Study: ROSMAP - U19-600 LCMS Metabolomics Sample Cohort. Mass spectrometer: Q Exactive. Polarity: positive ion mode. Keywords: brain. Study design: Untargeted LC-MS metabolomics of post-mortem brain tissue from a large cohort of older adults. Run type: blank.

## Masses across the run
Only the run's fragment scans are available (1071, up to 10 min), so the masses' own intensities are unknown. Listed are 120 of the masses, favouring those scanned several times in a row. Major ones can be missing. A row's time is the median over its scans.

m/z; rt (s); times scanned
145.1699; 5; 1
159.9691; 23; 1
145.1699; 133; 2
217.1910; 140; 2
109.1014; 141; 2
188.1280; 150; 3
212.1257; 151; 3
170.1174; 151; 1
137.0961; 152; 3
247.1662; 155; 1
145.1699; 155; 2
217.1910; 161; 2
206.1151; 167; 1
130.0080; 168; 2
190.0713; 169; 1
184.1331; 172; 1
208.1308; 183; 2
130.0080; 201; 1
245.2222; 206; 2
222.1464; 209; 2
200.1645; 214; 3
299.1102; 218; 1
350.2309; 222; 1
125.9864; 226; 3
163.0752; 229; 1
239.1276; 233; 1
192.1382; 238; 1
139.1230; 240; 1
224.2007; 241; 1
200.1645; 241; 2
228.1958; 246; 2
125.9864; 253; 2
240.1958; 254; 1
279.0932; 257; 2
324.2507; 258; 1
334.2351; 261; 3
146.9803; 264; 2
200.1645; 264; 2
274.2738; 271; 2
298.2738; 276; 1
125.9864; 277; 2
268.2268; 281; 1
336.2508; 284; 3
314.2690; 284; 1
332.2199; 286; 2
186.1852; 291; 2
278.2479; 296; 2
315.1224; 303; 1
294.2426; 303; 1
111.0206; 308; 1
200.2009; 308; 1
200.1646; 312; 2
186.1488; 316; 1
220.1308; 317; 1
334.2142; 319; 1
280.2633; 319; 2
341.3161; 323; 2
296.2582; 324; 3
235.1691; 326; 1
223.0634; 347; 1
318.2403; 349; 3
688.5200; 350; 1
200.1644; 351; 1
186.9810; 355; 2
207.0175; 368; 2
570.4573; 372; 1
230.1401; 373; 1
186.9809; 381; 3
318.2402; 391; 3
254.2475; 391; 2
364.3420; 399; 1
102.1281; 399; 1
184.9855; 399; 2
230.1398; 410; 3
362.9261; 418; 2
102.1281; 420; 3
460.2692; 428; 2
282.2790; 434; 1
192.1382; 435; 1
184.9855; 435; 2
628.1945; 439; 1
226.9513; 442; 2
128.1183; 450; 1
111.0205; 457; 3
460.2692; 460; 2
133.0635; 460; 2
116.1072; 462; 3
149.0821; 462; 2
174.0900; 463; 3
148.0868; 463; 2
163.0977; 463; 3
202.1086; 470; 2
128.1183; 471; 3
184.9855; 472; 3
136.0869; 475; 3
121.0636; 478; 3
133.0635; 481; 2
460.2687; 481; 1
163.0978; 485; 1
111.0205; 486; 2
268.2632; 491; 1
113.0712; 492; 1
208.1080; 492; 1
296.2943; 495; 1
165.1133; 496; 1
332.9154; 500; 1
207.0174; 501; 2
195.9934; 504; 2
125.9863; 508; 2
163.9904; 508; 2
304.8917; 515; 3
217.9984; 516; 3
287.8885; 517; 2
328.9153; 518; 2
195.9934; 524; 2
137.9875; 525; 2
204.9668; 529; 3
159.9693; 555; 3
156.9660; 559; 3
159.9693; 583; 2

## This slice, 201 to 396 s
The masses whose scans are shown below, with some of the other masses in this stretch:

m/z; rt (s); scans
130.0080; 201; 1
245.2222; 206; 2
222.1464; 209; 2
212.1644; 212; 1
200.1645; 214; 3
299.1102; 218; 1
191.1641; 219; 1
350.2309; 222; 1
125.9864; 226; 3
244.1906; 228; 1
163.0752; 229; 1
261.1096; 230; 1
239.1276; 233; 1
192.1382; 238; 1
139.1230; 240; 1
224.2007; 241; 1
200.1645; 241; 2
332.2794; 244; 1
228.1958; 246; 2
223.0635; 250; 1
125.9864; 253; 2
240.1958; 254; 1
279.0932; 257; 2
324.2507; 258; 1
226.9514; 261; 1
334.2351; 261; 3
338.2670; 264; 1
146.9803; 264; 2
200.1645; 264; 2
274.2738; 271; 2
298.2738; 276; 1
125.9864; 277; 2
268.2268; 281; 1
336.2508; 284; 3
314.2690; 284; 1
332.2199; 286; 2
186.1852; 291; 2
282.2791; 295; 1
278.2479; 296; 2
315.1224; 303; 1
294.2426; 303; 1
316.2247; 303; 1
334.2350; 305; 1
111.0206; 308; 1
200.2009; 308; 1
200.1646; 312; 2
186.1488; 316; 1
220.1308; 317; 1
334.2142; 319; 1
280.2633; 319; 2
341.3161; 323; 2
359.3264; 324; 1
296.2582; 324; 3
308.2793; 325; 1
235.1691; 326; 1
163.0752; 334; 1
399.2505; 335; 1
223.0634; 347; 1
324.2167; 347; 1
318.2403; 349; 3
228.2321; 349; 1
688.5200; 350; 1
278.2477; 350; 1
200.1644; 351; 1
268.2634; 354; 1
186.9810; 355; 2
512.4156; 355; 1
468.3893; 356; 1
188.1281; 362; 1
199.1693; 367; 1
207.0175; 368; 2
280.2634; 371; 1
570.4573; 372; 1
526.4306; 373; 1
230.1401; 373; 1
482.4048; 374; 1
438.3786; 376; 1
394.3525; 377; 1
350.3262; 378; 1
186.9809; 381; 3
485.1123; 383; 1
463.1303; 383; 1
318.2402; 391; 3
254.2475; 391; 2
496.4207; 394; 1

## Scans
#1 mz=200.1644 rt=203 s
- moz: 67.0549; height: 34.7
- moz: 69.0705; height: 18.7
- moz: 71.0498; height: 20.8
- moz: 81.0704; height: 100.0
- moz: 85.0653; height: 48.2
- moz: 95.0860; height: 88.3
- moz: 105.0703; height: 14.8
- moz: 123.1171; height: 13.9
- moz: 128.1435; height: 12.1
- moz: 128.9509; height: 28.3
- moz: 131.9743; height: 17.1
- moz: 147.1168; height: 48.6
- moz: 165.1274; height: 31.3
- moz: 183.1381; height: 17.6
Ion formula C11H22NO2+; adduct and structure open. Estimated probability 0.96.
Fragment ions: 67.0549: C5H7+ (C6H15NO2 lost); 69.0705: C5H9+ (C6H13NO2 lost); 71.0498: C4H7O+ (C7H15NO lost); 81.0704: C6H9+ (C5H13NO2 lost); 85.0653: C5H9O+ (C6H13NO lost); 95.0860: C7H11+ (C4H11NO2 lost); 105.0703: C8H9+; 123.1171: C9H15+ (C2H7NO2 lost); 147.1168: C11H15+ (2 H2O + NH3 lost); 165.1274: C11H17O+ (H2O + NH3 lost); 183.1381: C11H19O2+ (NH3 lost)

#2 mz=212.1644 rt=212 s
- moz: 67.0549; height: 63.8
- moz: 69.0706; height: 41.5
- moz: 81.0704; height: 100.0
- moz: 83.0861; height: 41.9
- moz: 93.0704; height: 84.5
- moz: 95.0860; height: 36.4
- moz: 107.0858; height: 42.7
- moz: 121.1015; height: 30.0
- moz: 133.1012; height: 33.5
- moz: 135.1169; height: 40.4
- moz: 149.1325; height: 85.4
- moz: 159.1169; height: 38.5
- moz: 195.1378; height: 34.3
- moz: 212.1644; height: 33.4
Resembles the [M+H-H2O]+ spectrum of Dodecanedioic acid (O=C(O)CCCCCCCCCCC(=O)O, m/z 213.1485); the precursor differs by +HN -O. Ion formula C12H22NO2+. The link is tentative.
Fragment ions: 67.0549: C5H7+ (C7H15NO2 lost); 69.0706: C5H9+ (C7H13NO2 lost); 81.0704: C6H9+ (C6H13NO2 lost); 83.0861: C6H11+ (C6H11NO2 lost); 93.0704: C7H9+ (C5H13NO2 lost); 95.0860: C7H11+ (C5H11NO2 lost); 107.0858: C8H11+ (C4H11NO2 lost); 121.1015: C9H13+ (C3H9NO2 lost); 133.1012: C10H13+; 135.1169: C10H15+ (C2H7NO2 lost); 149.1325: C11H17+ (CH5NO2 lost); 159.1169: C12H15+ (2 H2O + NH3 lost); 212.1644: C12H22NO2+ (precursor)

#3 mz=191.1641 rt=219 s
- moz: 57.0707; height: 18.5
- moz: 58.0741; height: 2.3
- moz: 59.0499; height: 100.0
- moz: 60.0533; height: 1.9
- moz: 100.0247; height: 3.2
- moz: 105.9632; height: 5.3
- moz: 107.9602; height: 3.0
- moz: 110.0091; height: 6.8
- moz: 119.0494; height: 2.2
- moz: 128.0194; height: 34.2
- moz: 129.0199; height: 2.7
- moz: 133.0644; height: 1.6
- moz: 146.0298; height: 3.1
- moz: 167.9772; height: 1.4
Likely formula C10H22O3 ([M+H]+, ion C10H23O3+). Estimated probability 0.92. Class: Organooxygen compounds.
Possible structures for C10H22O3 [M+H]+ (probability): 1-(1-butoxypropan-2-yloxy)propan-2-ol, CCCCOCC(C)OCC(C)O 0.27; 2-(2-butoxypropoxy)propan-1-ol, CCCCOC(C)COC(C)CO 0.05; 3-(3-butoxypropoxy)propan-1-ol, CCCCOCCCOCCCO (in silico) 0.03; 1-(2-butoxypropoxy)propan-2-ol, CCCCOC(C)COCC(C)O 0.03; something else 0.62
Fragment ions: 57.0707: C4H9+ (C6H14O3 lost); 59.0499: C3H7O+ (C7H16O2 lost)

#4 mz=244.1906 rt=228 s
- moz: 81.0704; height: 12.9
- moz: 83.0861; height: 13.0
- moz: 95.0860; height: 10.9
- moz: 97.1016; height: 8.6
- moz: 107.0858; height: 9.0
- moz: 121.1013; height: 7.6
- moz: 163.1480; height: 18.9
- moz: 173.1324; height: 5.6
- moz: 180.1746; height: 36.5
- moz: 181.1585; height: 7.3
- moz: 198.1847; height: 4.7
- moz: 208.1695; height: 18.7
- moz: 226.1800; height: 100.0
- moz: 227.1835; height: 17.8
Likely formula C13H25NO3 ([M+H]+, ion C13H26NO3+). Estimated probability 0.97. Class: Fatty Acyls.
Possible structures for C13H25NO3 [M+H]+ (probability): 13-amino-13-oxotridecanoic acid, NC(=O)CCCCCCCCCCCC(=O)O (in silico) 0.21; something else 0.79
Fragment ions: 81.0704: C6H9+ (C7H17NO3 lost); 83.0861: C6H11+ (C7H15NO3 lost); 95.0860: C7H11+ (C6H15NO3 lost); 97.1016: C7H13+ (C6H13NO3 lost); 107.0858: C8H11+; 121.1013: C9H13+; 163.1480: C12H19+; 173.1324: C13H17+; 180.1746: C12H22N+ (CH2O2 + H2O lost); 181.1585: C12H21O+ (CH5NO2 lost); 208.1695: C13H22NO+ (2 H2O lost); 226.1800: C13H24NO2+ (H2O lost)

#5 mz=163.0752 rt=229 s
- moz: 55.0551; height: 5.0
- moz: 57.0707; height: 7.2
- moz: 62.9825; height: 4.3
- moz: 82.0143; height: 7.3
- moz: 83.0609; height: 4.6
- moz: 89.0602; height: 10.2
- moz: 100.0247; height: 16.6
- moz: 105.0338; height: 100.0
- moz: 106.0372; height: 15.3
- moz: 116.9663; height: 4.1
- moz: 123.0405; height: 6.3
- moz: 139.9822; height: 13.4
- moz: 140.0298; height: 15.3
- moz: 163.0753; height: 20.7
Ion formula C10H11O2+; adduct and structure open. Estimated probability 0.94.
Possible structures (probability): 3-hydroxypropyl benzoate, O=C(OCCCO)c1ccccc1 as [M+H-H2O]+ 0.05; Benzoylacetone, CC(=O)CC(=O)c1ccccc1 as [M+H]+ 0.05; Allyl benzoate, C=CCOC(=O)c1ccccc1 as [M+H]+ 0.04; something else 0.86
Fragment ions: 55.0551: C4H7+ (C6H4O2 lost); 105.0338: C7H5O+ (C3H6O lost); 163.0753: C10H11O2+ (precursor)

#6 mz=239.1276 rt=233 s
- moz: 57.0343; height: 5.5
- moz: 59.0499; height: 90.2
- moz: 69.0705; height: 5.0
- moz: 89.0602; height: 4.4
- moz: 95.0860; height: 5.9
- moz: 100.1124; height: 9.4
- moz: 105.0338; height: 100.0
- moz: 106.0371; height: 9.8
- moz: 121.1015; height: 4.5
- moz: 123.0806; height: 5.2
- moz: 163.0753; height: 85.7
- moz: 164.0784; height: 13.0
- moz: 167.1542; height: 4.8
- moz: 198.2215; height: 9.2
Likely formula C13H18O4 ([M+H]+, ion C13H19O4+). Estimated probability 0.97. Class: Benzene and substituted derivatives.
Possible structures for C13H18O4 [M+H]+ (probability): 1-(1-hydroxypropan-2-yloxy)propan-2-yl benzoate, CC(CO)OCC(C)OC(=O)c1ccccc1 0.05; 3-(3-hydroxypropoxy)propyl benzoate, O=C(OCCCOCCCO)c1ccccc1 0.04; 1-(2-hydroxypropoxy)propan-2-yl benzoate, CC(O)COCC(C)OC(=O)c1ccccc1 0.03; something else 0.88
Fragment ions: 57.0343: C3H5O+ (C10H14O3 lost); 59.0499: C3H7O+ (C10H12O3 lost); 69.0705: C5H9+ (C8H10O4 lost); 89.0602: C4H9O2+ (C9H10O2 lost); 95.0860: C7H11+ (C6H8O4 lost); 105.0338: C7H5O+ (C6H14O3 lost); 121.1015: C9H13+ (C4H6O4 lost); 123.0806: C8H11O+ (C5H8O3 lost); 163.0753: C10H11O2+ (C3H8O2 lost)

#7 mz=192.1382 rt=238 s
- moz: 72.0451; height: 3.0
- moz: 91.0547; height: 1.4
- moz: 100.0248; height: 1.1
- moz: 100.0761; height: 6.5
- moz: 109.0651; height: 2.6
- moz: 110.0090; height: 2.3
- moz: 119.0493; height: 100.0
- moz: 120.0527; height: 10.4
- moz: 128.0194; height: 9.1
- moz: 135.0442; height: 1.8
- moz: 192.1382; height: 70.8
Ion formula C12H18NO+; adduct and structure open. Estimated probability 1.00. Class: Benzene and substituted derivatives.
Fragment ions: 100.0761: C5H10NO+ (C7H8 lost); 119.0493: C8H7O+ (C4H11N lost); 192.1382: C12H18NO+ (precursor)

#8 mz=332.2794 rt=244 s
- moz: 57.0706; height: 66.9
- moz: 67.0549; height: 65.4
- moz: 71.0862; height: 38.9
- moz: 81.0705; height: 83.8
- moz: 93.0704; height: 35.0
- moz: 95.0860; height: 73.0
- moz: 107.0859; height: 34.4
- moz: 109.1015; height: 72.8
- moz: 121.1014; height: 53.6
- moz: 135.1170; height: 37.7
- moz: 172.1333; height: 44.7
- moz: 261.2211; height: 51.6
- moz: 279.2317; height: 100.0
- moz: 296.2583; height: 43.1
Ion formula C18H38NO4+; adduct and structure open. Estimated probability 1.00.
Fragment ions: 57.0706: C4H9+; 67.0549: C5H7+; 71.0862: C5H11+; 81.0705: C6H9+; 93.0704: C7H9+; 95.0860: C7H11+; 107.0859: C8H11+; 109.1015: C8H13+; 121.1014: C9H13+; 135.1170: C10H15+; 172.1333: C9H18NO2+ (C9H20O2 lost); 261.2211: C18H29O+; 279.2317: C18H31O2+ (2 H2O + NH3 lost); 296.2583: C18H34NO2+ (2 H2O lost)

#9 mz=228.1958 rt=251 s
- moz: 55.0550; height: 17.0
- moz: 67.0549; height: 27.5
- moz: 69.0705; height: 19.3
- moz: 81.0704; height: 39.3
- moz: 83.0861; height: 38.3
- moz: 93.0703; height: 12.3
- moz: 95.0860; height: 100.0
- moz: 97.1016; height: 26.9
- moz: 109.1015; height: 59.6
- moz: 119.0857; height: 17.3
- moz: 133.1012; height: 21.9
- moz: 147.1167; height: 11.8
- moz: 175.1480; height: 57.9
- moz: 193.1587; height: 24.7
Ion formula C13H26NO2+; adduct and structure open. Estimated probability 1.00. Class: Fatty Acyls.
Fragment ions: 55.0550: C4H7+ (C9H19NO2 lost); 67.0549: C5H7+ (C8H19NO2 lost); 69.0705: C5H9+ (C8H17NO2 lost); 81.0704: C6H9+ (C7H17NO2 lost); 83.0861: C6H11+ (C7H15NO2 lost); 93.0703: C7H9+; 95.0860: C7H11+ (C6H15NO2 lost); 97.1016: C7H13+ (C6H13NO2 lost); 109.1015: C8H13+ (C5H13NO2 lost); 119.0857: C9H11+; 133.1012: C10H13+; 147.1167: C11H15+; 175.1480: C13H19+ (2 H2O + NH3 lost); 193.1587: C13H21O+ (H2O + NH3 lost)

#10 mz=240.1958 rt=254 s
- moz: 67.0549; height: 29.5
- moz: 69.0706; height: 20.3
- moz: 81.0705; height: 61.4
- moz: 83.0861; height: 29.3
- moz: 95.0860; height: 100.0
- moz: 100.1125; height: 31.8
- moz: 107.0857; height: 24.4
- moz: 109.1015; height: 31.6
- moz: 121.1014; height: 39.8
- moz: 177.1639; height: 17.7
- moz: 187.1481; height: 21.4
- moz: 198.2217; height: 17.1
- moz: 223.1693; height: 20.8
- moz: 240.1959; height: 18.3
Ion formula C14H26NO2+; adduct and structure open. Estimated probability 0.99.
Fragment ions: 67.0549: C5H7+ (C9H19NO2 lost); 69.0706: C5H9+ (C9H17NO2 lost); 81.0705: C6H9+ (C8H17NO2 lost); 83.0861: C6H11+ (C8H15NO2 lost); 95.0860: C7H11+ (C7H15NO2 lost); 107.0857: C8H11+ (C6H15NO2 lost); 109.1015: C8H13+ (C6H13NO2 lost); 121.1014: C9H13+ (C5H13NO2 lost); 177.1639: C13H21+ (CH5NO2 lost); 187.1481: C14H19+ (2 H2O + NH3 lost); 223.1693: C14H23O2+ (NH3 lost); 240.1959: C14H26NO2+ (precursor)

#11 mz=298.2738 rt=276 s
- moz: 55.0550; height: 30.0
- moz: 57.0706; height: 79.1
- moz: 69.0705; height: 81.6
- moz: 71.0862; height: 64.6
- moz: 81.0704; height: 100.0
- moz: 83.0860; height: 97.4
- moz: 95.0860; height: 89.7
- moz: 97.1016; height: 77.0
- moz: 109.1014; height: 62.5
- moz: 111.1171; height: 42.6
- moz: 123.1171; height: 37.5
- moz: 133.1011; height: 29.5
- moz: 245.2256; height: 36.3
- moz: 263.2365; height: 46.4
Ion formula C18H36NO2+; adduct and structure open. Estimated probability 1.00.
Fragment ions: 55.0550: C4H7+; 57.0706: C4H9+; 69.0705: C5H9+; 71.0862: C5H11+; 81.0704: C6H9+; 83.0860: C6H11+; 95.0860: C7H11+; 97.1016: C7H13+; 109.1014: C8H13+ (C10H23NO2 lost); 111.1171: C8H15+ (C10H21NO2 lost); 123.1171: C9H15+ (C9H21NO2 lost); 133.1011: C10H13+

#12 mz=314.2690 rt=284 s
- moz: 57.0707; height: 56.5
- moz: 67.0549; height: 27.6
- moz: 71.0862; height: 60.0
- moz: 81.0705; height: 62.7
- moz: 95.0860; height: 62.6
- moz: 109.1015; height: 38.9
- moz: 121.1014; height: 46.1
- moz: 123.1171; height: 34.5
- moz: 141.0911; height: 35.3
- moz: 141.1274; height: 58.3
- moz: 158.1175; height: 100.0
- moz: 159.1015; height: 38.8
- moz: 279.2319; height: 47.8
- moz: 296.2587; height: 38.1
Ion formula C18H36NO3+; adduct and structure open. Estimated probability 1.00.
Fragment ions: 57.0707: C4H9+; 67.0549: C5H7+; 71.0862: C5H11+; 81.0705: C6H9+; 95.0860: C7H11+; 109.1015: C8H13+; 121.1014: C9H13+; 123.1171: C9H15+ (C9H21NO3 lost); 141.0911: C8H13O2+ (C10H23NO lost); 141.1274: C9H17O+ (C9H19NO2 lost); 158.1175: C8H16NO2+ (C10H20O lost); 159.1015: C8H15O3+ (C10H21N lost); 279.2319: C18H31O2+ (H2O + NH3 lost); 296.2587: C18H34NO2+ (H2O lost)

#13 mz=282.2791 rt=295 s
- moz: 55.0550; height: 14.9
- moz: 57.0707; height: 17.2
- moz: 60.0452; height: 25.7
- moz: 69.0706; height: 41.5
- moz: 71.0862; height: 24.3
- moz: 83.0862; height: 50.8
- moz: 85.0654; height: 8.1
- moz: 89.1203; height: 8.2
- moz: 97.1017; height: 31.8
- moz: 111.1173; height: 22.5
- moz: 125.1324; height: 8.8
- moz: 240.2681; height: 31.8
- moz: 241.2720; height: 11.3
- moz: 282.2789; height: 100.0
Ion formula C18H36NO+; adduct and structure open. Estimated probability 1.00.
Possible structures (probability): N-[(E)-hexadec-2-enyl]acetamide, CCCCCCCCCCCCCC=CCNC(C)=O as [M+H]+ 0.26; N-[(2S,3R)-3-hydroxyhexadecan-2-yl]acetamide, CCCCCCCCCCCCCC(O)C(C)NC(C)=O as [M+H-H2O]+ 0.08; something else 0.66
Fragment ions: 55.0550: C4H7+; 57.0707: C4H9+; 60.0452: C2H6NO+; 69.0706: C5H9+; 71.0862: C5H11+; 83.0862: C6H11+ (C12H25NO lost); 85.0654: C5H9O+ (C13H27N lost); 97.1017: C7H13+ (C11H23NO lost); 111.1173: C8H15+ (C10H21NO lost); 125.1324: C9H17+ (C9H19NO lost); 282.2789: C18H36NO+ (precursor)

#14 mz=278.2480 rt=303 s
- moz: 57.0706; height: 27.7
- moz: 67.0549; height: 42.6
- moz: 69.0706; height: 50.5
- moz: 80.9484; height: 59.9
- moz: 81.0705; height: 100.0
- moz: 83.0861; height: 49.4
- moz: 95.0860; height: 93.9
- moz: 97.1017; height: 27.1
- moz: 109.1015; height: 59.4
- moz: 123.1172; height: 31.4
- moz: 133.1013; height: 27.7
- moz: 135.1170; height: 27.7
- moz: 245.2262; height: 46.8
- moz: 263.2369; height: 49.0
Ion formula C18H32NO+; adduct and structure open. Estimated probability 0.96.
Fragment ions: 57.0706: C4H9+; 67.0549: C5H7+; 69.0706: C5H9+; 81.0705: C6H9+ (C12H23NO lost); 83.0861: C6H11+ (C12H21NO lost); 95.0860: C7H11+ (C11H21NO lost); 97.1017: C7H13+ (C11H19NO lost); 109.1015: C8H13+ (C10H19NO lost); 123.1172: C9H15+ (C9H17NO lost); 133.1013: C10H13+ (C8H19NO lost); 135.1170: C10H15+ (C8H17NO lost)

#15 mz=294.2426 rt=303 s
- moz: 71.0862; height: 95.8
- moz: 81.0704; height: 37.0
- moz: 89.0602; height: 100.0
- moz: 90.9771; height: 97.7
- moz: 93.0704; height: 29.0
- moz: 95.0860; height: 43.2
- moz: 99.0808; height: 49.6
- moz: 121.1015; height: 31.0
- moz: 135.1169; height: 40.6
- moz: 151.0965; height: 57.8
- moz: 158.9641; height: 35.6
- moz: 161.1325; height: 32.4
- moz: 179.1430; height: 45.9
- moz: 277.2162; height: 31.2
Ion formula C18H32NO2+; adduct and structure open. Estimated probability 1.00.
Fragment ions: 71.0862: C5H11+; 81.0704: C6H9+; 93.0704: C7H9+; 95.0860: C7H11+ (C11H21NO2 lost); 99.0808: C6H11O+ (C12H21NO lost); 121.1015: C9H13+ (C9H19NO2 lost); 135.1169: C10H15+ (C8H17NO2 lost); 161.1325: C12H17+ (C6H15NO2 lost); 179.1430: C12H19O+ (C6H13NO lost); 277.2162: C18H29O2+ (NH3 lost)

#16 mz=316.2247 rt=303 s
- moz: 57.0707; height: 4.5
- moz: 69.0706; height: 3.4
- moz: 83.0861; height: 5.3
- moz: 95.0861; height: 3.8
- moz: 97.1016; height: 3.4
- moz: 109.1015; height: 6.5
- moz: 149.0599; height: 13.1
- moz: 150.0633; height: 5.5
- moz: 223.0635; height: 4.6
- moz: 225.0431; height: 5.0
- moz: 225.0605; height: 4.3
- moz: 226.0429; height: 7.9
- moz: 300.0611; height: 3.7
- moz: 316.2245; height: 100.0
Ion formula C18H31NNaO2+; adduct and structure open. Another ion of the same compound would help confirm this. Estimated probability 0.98.
Fragment ions: 57.0707: C4H9+; 69.0706: C5H9+; 83.0861: C6H11+; 95.0861: C7H11+; 97.1016: C7H13+; 109.1015: C8H13+; 149.0599: C9H9O2+; 316.2245: C18H31NNaO2+ (precursor)

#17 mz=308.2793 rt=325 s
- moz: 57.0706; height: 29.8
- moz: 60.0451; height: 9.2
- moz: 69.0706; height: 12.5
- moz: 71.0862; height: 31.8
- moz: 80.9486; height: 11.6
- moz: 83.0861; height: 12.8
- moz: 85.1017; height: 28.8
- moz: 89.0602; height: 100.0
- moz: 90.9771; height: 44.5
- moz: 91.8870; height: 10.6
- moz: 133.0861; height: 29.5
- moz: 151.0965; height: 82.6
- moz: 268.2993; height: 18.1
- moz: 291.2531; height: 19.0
Likely formula C16H34O4 ([M+NH4]+, ion C16H38NO4+). Estimated probability 0.96. Class: Organooxygen compounds.
Possible structures for C16H34O4 [M+NH4]+ (probability): 2-[2-(2-decoxyethoxy)ethoxy]ethanol, CCCCCCCCCCOCCOCCOCCO 0.49; 2-[2-[2-(8-methylnonoxy)ethoxy]ethoxy]ethanol, CC(C)CCCCCCCOCCOCCOCCO 0.14; 2-[2-[2-(3-methylnonoxy)ethoxy]ethoxy]ethanol, CCCCCCC(C)CCOCCOCCOCCO 0.06; 2-[2-[2-(7-methylnonoxy)ethoxy]ethoxy]ethanol, CCC(C)CCCCCCOCCOCCOCCO 0.04; something else 0.27
Fragment ions: 57.0706: C4H9+; 69.0706: C5H9+; 71.0862: C5H11+; 83.0861: C6H11+; 85.1017: C6H13+; 151.0965: C6H15O4+ (C10H23N lost); 291.2531: C16H35O4+ (NH3 lost)

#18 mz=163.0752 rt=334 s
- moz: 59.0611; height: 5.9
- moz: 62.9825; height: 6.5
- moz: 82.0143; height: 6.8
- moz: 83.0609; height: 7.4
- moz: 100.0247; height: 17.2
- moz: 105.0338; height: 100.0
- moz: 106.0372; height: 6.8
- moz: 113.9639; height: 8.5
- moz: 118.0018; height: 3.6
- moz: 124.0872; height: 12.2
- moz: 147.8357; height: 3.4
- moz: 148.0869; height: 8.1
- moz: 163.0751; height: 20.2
Ion formula C10H11O2+; adduct and structure open. Estimated probability 0.99.
Possible structures (probability): Benzoylacetone, CC(=O)CC(=O)c1ccccc1 as [M+H]+ 0.41; Allyl benzoate, C=CCOC(=O)c1ccccc1 as [M+H]+ 0.06; 3-hydroxypropyl benzoate, O=C(OCCCO)c1ccccc1 as [M+H-H2O]+ 0.03; something else 0.50
Fragment ions: 105.0338: C7H5O+ (C3H6O lost); 163.0751: C10H11O2+ (precursor)

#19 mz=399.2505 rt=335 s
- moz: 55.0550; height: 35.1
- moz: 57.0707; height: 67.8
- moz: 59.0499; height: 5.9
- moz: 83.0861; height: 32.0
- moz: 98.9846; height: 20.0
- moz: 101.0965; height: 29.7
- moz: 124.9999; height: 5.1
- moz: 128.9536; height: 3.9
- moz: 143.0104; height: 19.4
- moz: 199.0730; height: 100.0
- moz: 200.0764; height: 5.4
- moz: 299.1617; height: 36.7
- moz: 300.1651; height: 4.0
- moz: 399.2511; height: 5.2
Best structure, with high confidence: Tri(butoxyethyl)phosphate, CCCCOCCOP(=O)(OCCOCCCC)OCCOCCCC (C18H39O7P, [M+H]+). Estimated probability 0.97. Class: Organic phosphoric acids and derivatives.
Possible structures for C18H39O7P [M+H]+ (probability): Tri(butoxyethyl)phosphate, CCCCOCCOP(=O)(OCCOCCCC)OCCOCCCC 0.97; something else 0.03
Fragment ions: 55.0550: C4H7+; 57.0707: C4H9+; 59.0499: C3H7O+; 83.0861: C6H11+; 98.9846: H4O4P+; 101.0965: C6H13O+; 124.9999: C2H6O4P+; 143.0104: C2H8O5P+; 199.0730: C6H16O5P+; 299.1617: C12H28O6P+ (C6H12O lost); 399.2511: C18H40O7P+ (precursor)

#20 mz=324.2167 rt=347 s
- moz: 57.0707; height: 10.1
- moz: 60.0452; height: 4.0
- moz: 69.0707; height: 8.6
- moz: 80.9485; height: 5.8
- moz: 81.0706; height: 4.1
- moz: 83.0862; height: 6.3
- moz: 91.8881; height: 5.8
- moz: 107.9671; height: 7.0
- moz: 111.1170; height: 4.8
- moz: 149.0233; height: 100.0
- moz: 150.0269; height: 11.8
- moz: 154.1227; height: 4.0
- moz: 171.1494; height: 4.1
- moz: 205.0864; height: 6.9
Likely formula C18H26O4 ([M+NH4]+, ion C18H30NO4+). Estimated probability 0.92. Class: Benzene and substituted derivatives.
Fragment ions: 57.0707: C4H9+; 69.0707: C5H9+; 81.0706: C6H9+; 83.0862: C6H11+; 111.1170: C8H15+; 149.0233: C8H5O3+; 154.1227: C9H16NO+ (C9H14O3 lost)

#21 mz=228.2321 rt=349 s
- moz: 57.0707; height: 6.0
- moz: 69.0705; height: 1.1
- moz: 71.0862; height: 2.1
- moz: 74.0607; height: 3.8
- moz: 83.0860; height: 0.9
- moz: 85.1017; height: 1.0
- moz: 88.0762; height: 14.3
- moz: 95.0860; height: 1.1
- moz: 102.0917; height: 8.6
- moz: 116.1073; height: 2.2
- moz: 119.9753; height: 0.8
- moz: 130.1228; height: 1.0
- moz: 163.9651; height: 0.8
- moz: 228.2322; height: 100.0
[M+H]+ of C14H29NO: Tetradecanamide, CCCCCCCCCCCCCC(N)=O, or an isomer much like it. Estimated probability 0.93. Class: Fatty Acyls.
Fragment ions: 57.0707: C4H9+ (C10H21NO lost); 69.0705: C5H9+ (C9H21NO lost); 71.0862: C5H11+ (C9H19NO lost); 74.0607: C3H8NO+ (C11H22 lost); 83.0860: C6H11+ (C8H19NO lost); 85.1017: C6H13+ (C8H17NO lost); 88.0762: C4H10NO+ (C10H20 lost); 95.0860: C7H11+; 102.0917: C5H12NO+ (C9H18 lost); 116.1073: C6H14NO+ (C8H16 lost); 130.1228: C7H16NO+ (C7H14 lost); 228.2322: C14H30NO+ (precursor)

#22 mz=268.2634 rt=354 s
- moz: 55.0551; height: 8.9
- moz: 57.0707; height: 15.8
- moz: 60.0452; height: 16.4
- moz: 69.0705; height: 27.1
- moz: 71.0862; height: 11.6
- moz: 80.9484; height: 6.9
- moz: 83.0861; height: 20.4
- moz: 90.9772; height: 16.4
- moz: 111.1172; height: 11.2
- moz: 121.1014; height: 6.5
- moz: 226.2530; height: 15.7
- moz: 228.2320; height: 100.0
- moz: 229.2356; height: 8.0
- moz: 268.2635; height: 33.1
Ion formula C17H34NO+; adduct and structure open. Estimated probability 0.99.
Fragment ions: 55.0551: C4H7+; 57.0707: C4H9+; 60.0452: C2H6NO+; 69.0705: C5H9+ (C12H25NO lost); 71.0862: C5H11+ (C12H23NO lost); 83.0861: C6H11+ (C11H23NO lost); 111.1172: C8H15+ (C9H19NO lost); 121.1014: C9H13+; 226.2530: C15H32N+ (C2H2O lost); 228.2320: C14H30NO+ (C3H4 lost); 268.2635: C17H34NO+ (precursor)

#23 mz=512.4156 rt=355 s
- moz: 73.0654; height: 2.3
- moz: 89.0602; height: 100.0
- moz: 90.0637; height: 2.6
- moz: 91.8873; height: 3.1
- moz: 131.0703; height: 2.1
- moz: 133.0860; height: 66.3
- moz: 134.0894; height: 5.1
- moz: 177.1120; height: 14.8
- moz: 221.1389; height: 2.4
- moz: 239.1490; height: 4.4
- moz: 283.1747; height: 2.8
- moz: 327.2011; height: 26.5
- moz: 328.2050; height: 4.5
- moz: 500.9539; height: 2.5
Likely formula C26H54O8 ([M+NH4]+, ion C26H58NO8+). Estimated probability 0.95. Class: Organooxygen compounds.
Fragment ions: 89.0602: C4H9O2+; 133.0860: C6H13O3+; 177.1120: C8H17O4+; 239.1490: C10H23O6+

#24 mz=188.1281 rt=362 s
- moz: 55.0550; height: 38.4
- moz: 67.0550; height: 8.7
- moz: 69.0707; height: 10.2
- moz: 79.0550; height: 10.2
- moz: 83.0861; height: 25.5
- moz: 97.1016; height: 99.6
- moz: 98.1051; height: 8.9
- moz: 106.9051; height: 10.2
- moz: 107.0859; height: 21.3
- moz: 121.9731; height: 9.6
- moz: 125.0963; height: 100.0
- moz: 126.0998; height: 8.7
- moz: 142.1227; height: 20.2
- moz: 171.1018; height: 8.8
Likely formula C9H17NO3 ([M+H]+, ion C9H18NO3+). Estimated probability 0.91.
Fragment ions: 55.0550: C4H7+ (C5H11NO3 lost); 67.0550: C5H7+ (C4H11NO3 lost); 69.0707: C5H9+ (C4H9NO3 lost); 79.0550: C6H7+; 83.0861: C6H11+ (C3H7NO3 lost); 97.1016: C7H13+ (C2H5NO3 lost); 107.0859: C8H11+; 125.0963: C8H13O+ (CH5NO2 lost); 142.1227: C8H16NO+ (CH2O2 lost); 171.1018: C9H15O3+ (NH3 lost)

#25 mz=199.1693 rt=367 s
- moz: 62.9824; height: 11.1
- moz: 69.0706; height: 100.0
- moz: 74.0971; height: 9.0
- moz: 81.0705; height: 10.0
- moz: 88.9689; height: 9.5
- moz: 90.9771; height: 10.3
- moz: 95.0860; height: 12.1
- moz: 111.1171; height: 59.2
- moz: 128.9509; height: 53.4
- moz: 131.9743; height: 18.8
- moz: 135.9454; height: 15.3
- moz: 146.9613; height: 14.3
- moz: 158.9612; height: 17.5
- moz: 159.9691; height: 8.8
Likely formula C12H22O2 ([M+H]+, ion C12H23O2+). Estimated probability 0.98.
Fragment ions: 69.0706: C5H9+ (C7H14O2 lost); 81.0705: C6H9+ (C6H14O2 lost); 95.0860: C7H11+ (C5H12O2 lost); 111.1171: C8H15+ (C4H8O2 lost)

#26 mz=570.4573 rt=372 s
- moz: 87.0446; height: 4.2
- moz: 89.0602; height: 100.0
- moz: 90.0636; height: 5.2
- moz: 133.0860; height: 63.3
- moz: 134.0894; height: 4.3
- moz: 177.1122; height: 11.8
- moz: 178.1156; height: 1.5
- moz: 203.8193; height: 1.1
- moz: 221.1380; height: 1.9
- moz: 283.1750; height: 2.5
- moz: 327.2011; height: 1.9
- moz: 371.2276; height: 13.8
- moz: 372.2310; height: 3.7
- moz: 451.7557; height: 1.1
Likely formula C29H60O9 ([M+NH4]+, ion C29H64NO9+). Estimated probability 0.96. Class: Organooxygen compounds.
Possible structures for C29H60O9 [M+NH4]+ (probability): CCCCCCCCCCCC(C)OCCOCCOCCOCCOCCOCCOCCOCCO 0.26; CCCCCCCCCCCCCOCCOCCOCCOCCOCCOCCOCCOCCO 0.14; CCCCCCCCCCC(CC)OCCOCCOCCOCCOCCOCCOCCOCCO (in silico) 0.04; CCCCCCC(CCCCCC)OCCOCCOCCOCCOCCOCCOCCOCCO (in silico) 0.03; something else 0.53
Fragment ions: 87.0446: C4H7O2+; 89.0602: C4H9O2+; 133.0860: C6H13O3+; 177.1122: C8H17O4+; 371.2276: C16H35O9+ (C13H29N lost)

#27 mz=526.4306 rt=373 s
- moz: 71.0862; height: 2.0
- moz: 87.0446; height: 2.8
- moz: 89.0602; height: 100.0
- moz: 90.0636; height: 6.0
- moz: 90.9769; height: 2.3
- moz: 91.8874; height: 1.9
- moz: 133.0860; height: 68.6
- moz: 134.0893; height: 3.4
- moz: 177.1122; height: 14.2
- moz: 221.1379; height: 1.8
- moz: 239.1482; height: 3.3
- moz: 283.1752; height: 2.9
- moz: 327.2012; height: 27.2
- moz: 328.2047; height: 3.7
Likely formula C27H56O8 ([M+NH4]+, ion C27H60NO8+). Estimated probability 0.98. Class: Organooxygen compounds.
Possible structures for C27H56O8 [M+NH4]+ (probability): CCCCCCCCCCCCCOCCOCCOCCOCCOCCOCCOCCO 0.19; CCCCCCCCCCCC(C)OCCOCCOCCOCCOCCOCCOCCO (in silico) 0.10; something else 0.71

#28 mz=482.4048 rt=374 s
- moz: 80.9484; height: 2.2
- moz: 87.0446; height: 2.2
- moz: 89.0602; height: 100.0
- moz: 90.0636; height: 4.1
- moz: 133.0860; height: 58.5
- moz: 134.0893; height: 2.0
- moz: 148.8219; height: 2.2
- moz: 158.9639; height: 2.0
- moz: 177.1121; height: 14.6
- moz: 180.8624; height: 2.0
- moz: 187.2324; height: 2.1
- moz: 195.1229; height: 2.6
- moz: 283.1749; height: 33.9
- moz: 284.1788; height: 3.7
Likely formula C25H52O7 ([M+NH4]+, ion C25H56NO7+). Estimated probability 0.91. Class: Organooxygen compounds.
Possible structures for C25H52O7 [M+NH4]+ (probability): CCCCCCCCCCCCCOCCOCCOCCOCCOCCOCCO 0.28; CCCCCCCCCCCC(C)OCCOCCOCCOCCOCCOCCO (in silico) 0.06; something else 0.66
Fragment ions: 283.1749: C12H27O7+ (C13H29N lost)

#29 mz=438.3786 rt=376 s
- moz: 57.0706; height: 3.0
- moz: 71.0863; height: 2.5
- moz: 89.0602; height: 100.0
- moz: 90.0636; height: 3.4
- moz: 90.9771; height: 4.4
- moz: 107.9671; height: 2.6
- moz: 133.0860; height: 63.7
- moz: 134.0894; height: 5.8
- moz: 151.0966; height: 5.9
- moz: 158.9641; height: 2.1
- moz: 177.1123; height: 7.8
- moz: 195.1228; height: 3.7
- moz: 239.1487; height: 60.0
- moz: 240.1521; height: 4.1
Likely formula C23H48O6 ([M+NH4]+, ion C23H52NO6+). Estimated probability 0.90. Class: Organooxygen compounds.
Possible structures for C23H48O6 [M+NH4]+ (probability): 2-[2-[2-[2-(2-tridecoxyethoxy)ethoxy]ethoxy]ethoxy]ethanol, CCCCCCCCCCCCCOCCOCCOCCOCCOCCO 0.13; CCCCCCCCCCCC(C)OCCOCCOCCOCCOCCO (in silico) 0.08; CCCCCCCC(CCCCC)OCCOCCOCCOCCOCCO 0.03; something else 0.76
Fragment ions: 151.0966: C6H15O4+; 239.1487: C10H23O6+ (C13H29N lost)

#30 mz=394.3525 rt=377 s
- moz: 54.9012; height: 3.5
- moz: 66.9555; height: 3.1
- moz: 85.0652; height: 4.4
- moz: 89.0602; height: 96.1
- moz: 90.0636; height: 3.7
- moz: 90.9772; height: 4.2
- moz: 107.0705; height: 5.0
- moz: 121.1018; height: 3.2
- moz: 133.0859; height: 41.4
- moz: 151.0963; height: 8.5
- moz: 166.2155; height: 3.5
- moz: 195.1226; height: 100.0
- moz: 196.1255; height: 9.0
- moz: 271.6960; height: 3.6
Likely formula C21H44O5 ([M+NH4]+, ion C21H48NO5+). Estimated probability 0.97. Class: Organooxygen compounds.
Possible structures for C21H44O5 [M+NH4]+ (probability): 2-[2-[2-(2-tridecoxyethoxy)ethoxy]ethoxy]ethanol, CCCCCCCCCCCCCOCCOCCOCCOCCO 0.13; 2-[2-[2-(2-tridecan-7-yloxyethoxy)ethoxy]ethoxy]ethanol, CCCCCCC(CCCCCC)OCCOCCOCCOCCO 0.06; CCCCCCCCCCCC(C)OCCOCCOCCOCCO (in silico) 0.04; something else 0.77
Fragment ions: 85.0652: C5H9O+; 107.0705: C4H11O3+; 151.0963: C6H15O4+; 195.1226: C8H19O5+ (C13H29N lost)

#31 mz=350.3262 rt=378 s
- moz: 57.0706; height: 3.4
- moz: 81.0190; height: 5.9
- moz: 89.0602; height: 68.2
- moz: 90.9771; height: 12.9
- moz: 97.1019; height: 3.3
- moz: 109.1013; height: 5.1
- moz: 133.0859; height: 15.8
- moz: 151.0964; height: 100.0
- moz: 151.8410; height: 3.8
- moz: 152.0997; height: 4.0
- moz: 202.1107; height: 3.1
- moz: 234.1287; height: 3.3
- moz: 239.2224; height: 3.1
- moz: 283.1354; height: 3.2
Likely formula C19H40O4 ([M+NH4]+, ion C19H44NO4+). Estimated probability 0.93. Class: Organooxygen compounds.
Possible structures for C19H40O4 [M+NH4]+ (probability): 2-[2-(2-tridecoxyethoxy)ethoxy]ethanol, CCCCCCCCCCCCCOCCOCCOCCO 0.50; 2-[2-(2-tridecan-2-yloxyethoxy)ethoxy]ethanol, CCCCCCCCCCCC(C)OCCOCCOCCO 0.09; something else 0.41
Fragment ions: 109.1013: C8H13+; 151.0964: C6H15O4+ (C13H29N lost)

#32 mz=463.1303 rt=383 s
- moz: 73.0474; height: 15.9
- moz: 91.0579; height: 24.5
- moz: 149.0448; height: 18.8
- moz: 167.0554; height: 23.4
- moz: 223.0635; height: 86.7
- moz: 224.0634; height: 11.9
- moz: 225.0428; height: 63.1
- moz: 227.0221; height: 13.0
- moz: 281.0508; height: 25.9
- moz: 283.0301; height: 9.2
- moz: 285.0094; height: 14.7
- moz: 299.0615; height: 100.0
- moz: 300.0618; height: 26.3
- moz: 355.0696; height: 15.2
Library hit: CC1CN(c2ccc(OC(F)(F)F)cc2)CC(C)N1S(=O)(=O)c1cccc2c1CC(C(=O)O)C2; C23H25F3N2O5S; [M+H-2H2O]+.
Fragment ions: 91.0579: C4H11S+; 281.0508: C16H11NO2S+•; 299.0615: C16H13NO3S+•; 355.0696: C19H10F3N2O2+

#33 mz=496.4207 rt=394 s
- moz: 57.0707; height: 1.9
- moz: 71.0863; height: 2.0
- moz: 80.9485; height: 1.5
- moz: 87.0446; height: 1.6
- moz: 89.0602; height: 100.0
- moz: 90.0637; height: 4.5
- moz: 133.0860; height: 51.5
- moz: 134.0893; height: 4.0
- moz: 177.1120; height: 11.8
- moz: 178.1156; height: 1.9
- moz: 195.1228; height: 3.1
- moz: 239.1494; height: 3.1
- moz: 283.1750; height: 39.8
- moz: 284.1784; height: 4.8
Likely formula C26H54O7 ([M+NH4]+, ion C26H58NO7+). Estimated probability 0.91. Class: Organooxygen compounds.
Fragment ions: 283.1750: C12H27O7+

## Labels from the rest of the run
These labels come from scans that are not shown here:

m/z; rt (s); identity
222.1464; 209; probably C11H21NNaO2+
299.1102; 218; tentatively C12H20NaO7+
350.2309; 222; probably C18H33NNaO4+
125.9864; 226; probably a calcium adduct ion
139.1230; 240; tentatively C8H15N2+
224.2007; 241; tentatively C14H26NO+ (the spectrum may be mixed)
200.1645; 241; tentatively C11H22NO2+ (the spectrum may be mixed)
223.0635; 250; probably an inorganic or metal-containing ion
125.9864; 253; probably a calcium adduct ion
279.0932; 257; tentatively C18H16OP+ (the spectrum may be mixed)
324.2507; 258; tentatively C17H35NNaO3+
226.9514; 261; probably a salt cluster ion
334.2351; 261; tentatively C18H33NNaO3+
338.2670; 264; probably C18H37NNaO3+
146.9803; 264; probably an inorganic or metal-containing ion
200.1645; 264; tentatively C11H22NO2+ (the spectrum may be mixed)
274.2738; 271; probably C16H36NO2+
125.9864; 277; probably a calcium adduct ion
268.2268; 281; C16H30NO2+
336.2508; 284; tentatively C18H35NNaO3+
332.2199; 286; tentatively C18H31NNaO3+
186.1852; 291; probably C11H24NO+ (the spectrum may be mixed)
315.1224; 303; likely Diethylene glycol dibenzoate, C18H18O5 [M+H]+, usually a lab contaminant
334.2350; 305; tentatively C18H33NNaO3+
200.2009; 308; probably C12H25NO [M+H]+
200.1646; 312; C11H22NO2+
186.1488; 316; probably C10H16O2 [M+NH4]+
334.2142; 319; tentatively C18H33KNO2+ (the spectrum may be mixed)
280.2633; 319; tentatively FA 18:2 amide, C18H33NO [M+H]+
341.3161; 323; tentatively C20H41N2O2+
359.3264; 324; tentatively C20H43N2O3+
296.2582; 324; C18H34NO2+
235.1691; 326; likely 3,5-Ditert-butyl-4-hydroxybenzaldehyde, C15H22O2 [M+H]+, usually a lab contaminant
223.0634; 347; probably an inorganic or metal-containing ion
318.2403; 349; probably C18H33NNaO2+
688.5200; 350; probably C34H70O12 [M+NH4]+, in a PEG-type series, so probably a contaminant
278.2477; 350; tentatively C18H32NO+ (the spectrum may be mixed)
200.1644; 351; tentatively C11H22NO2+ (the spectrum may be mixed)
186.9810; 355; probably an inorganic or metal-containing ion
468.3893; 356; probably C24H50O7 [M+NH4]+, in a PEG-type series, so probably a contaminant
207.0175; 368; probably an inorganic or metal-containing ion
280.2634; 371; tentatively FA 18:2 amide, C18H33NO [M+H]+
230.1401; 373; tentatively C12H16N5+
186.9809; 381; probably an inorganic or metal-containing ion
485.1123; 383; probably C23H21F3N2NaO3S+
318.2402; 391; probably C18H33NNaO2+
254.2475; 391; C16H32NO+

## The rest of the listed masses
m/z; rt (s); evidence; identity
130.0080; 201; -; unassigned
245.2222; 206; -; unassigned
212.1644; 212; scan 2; C12H22NO2+
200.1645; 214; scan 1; C11H22NO2+
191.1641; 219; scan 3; probably C10H22O3 [M+H]+
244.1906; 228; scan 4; probably C13H25NO3 [M+H]+
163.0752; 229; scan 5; C10H11O2+
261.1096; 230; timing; probably [M+Na]+ of the molecule that gives 239.1276 (C13H18O4)
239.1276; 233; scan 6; probably C13H18O4 [M+H]+
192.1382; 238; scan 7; C12H18NO+
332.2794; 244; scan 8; C18H38NO4+
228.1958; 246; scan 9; C13H26NO2+
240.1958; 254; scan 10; C14H26NO2+
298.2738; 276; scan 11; C18H36NO2+
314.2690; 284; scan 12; C18H36NO3+
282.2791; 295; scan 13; C18H36NO+
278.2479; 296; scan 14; C18H32NO+
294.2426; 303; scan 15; C18H32NO2+
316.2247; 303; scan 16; probably C18H31NNaO2+
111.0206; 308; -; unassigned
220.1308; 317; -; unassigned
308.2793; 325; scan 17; probably C16H34O4 [M+NH4]+
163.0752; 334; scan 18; C10H11O2+
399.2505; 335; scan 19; Tri(butoxyethyl)phosphate, C18H39O7P [M+H]+, usually a lab contaminant
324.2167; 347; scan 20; probably C18H26O4 [M+NH4]+
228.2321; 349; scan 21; Tetradecanamide or an isomer, C14H29NO [M+H]+, usually a lab contaminant
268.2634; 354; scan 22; C17H34NO+
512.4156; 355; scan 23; probably C26H54O8 [M+NH4]+, in a PEG-type series, so probably a contaminant
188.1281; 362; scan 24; probably C9H17NO3 [M+H]+
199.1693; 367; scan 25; probably C12H22O2 [M+H]+
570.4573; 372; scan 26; probably C29H60O9 [M+NH4]+, in a PEG-type series, so probably a contaminant
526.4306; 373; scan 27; probably C27H56O8 [M+NH4]+, in a PEG-type series, so probably a contaminant
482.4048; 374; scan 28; probably C25H52O7 [M+NH4]+, in a PEG-type series, so probably a contaminant
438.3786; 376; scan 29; probably C23H48O6 [M+NH4]+, in a PEG-type series, so probably a contaminant
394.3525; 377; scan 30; probably C21H44O5 [M+NH4]+, in a PEG-type series, so probably a contaminant
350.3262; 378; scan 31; probably C19H40O4 [M+NH4]+, in a PEG-type series, so probably a contaminant
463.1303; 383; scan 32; putatively CC1CN(c2ccc(OC(F)(F)F)cc2)CC(C)N1S(=O)(=O)c1cccc2c1CC(C(=O)O)C2, C23H25F3N2O5S [M+H-2H2O]+
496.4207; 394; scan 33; probably C26H54O7 [M+NH4]+, in a PEG-type series, so probably a contaminant

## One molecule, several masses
- At 233 s, 2 masses probably come from one molecule, C13H18O4: 239.1276 [M+H]+ and 261.1096 [M+Na]+.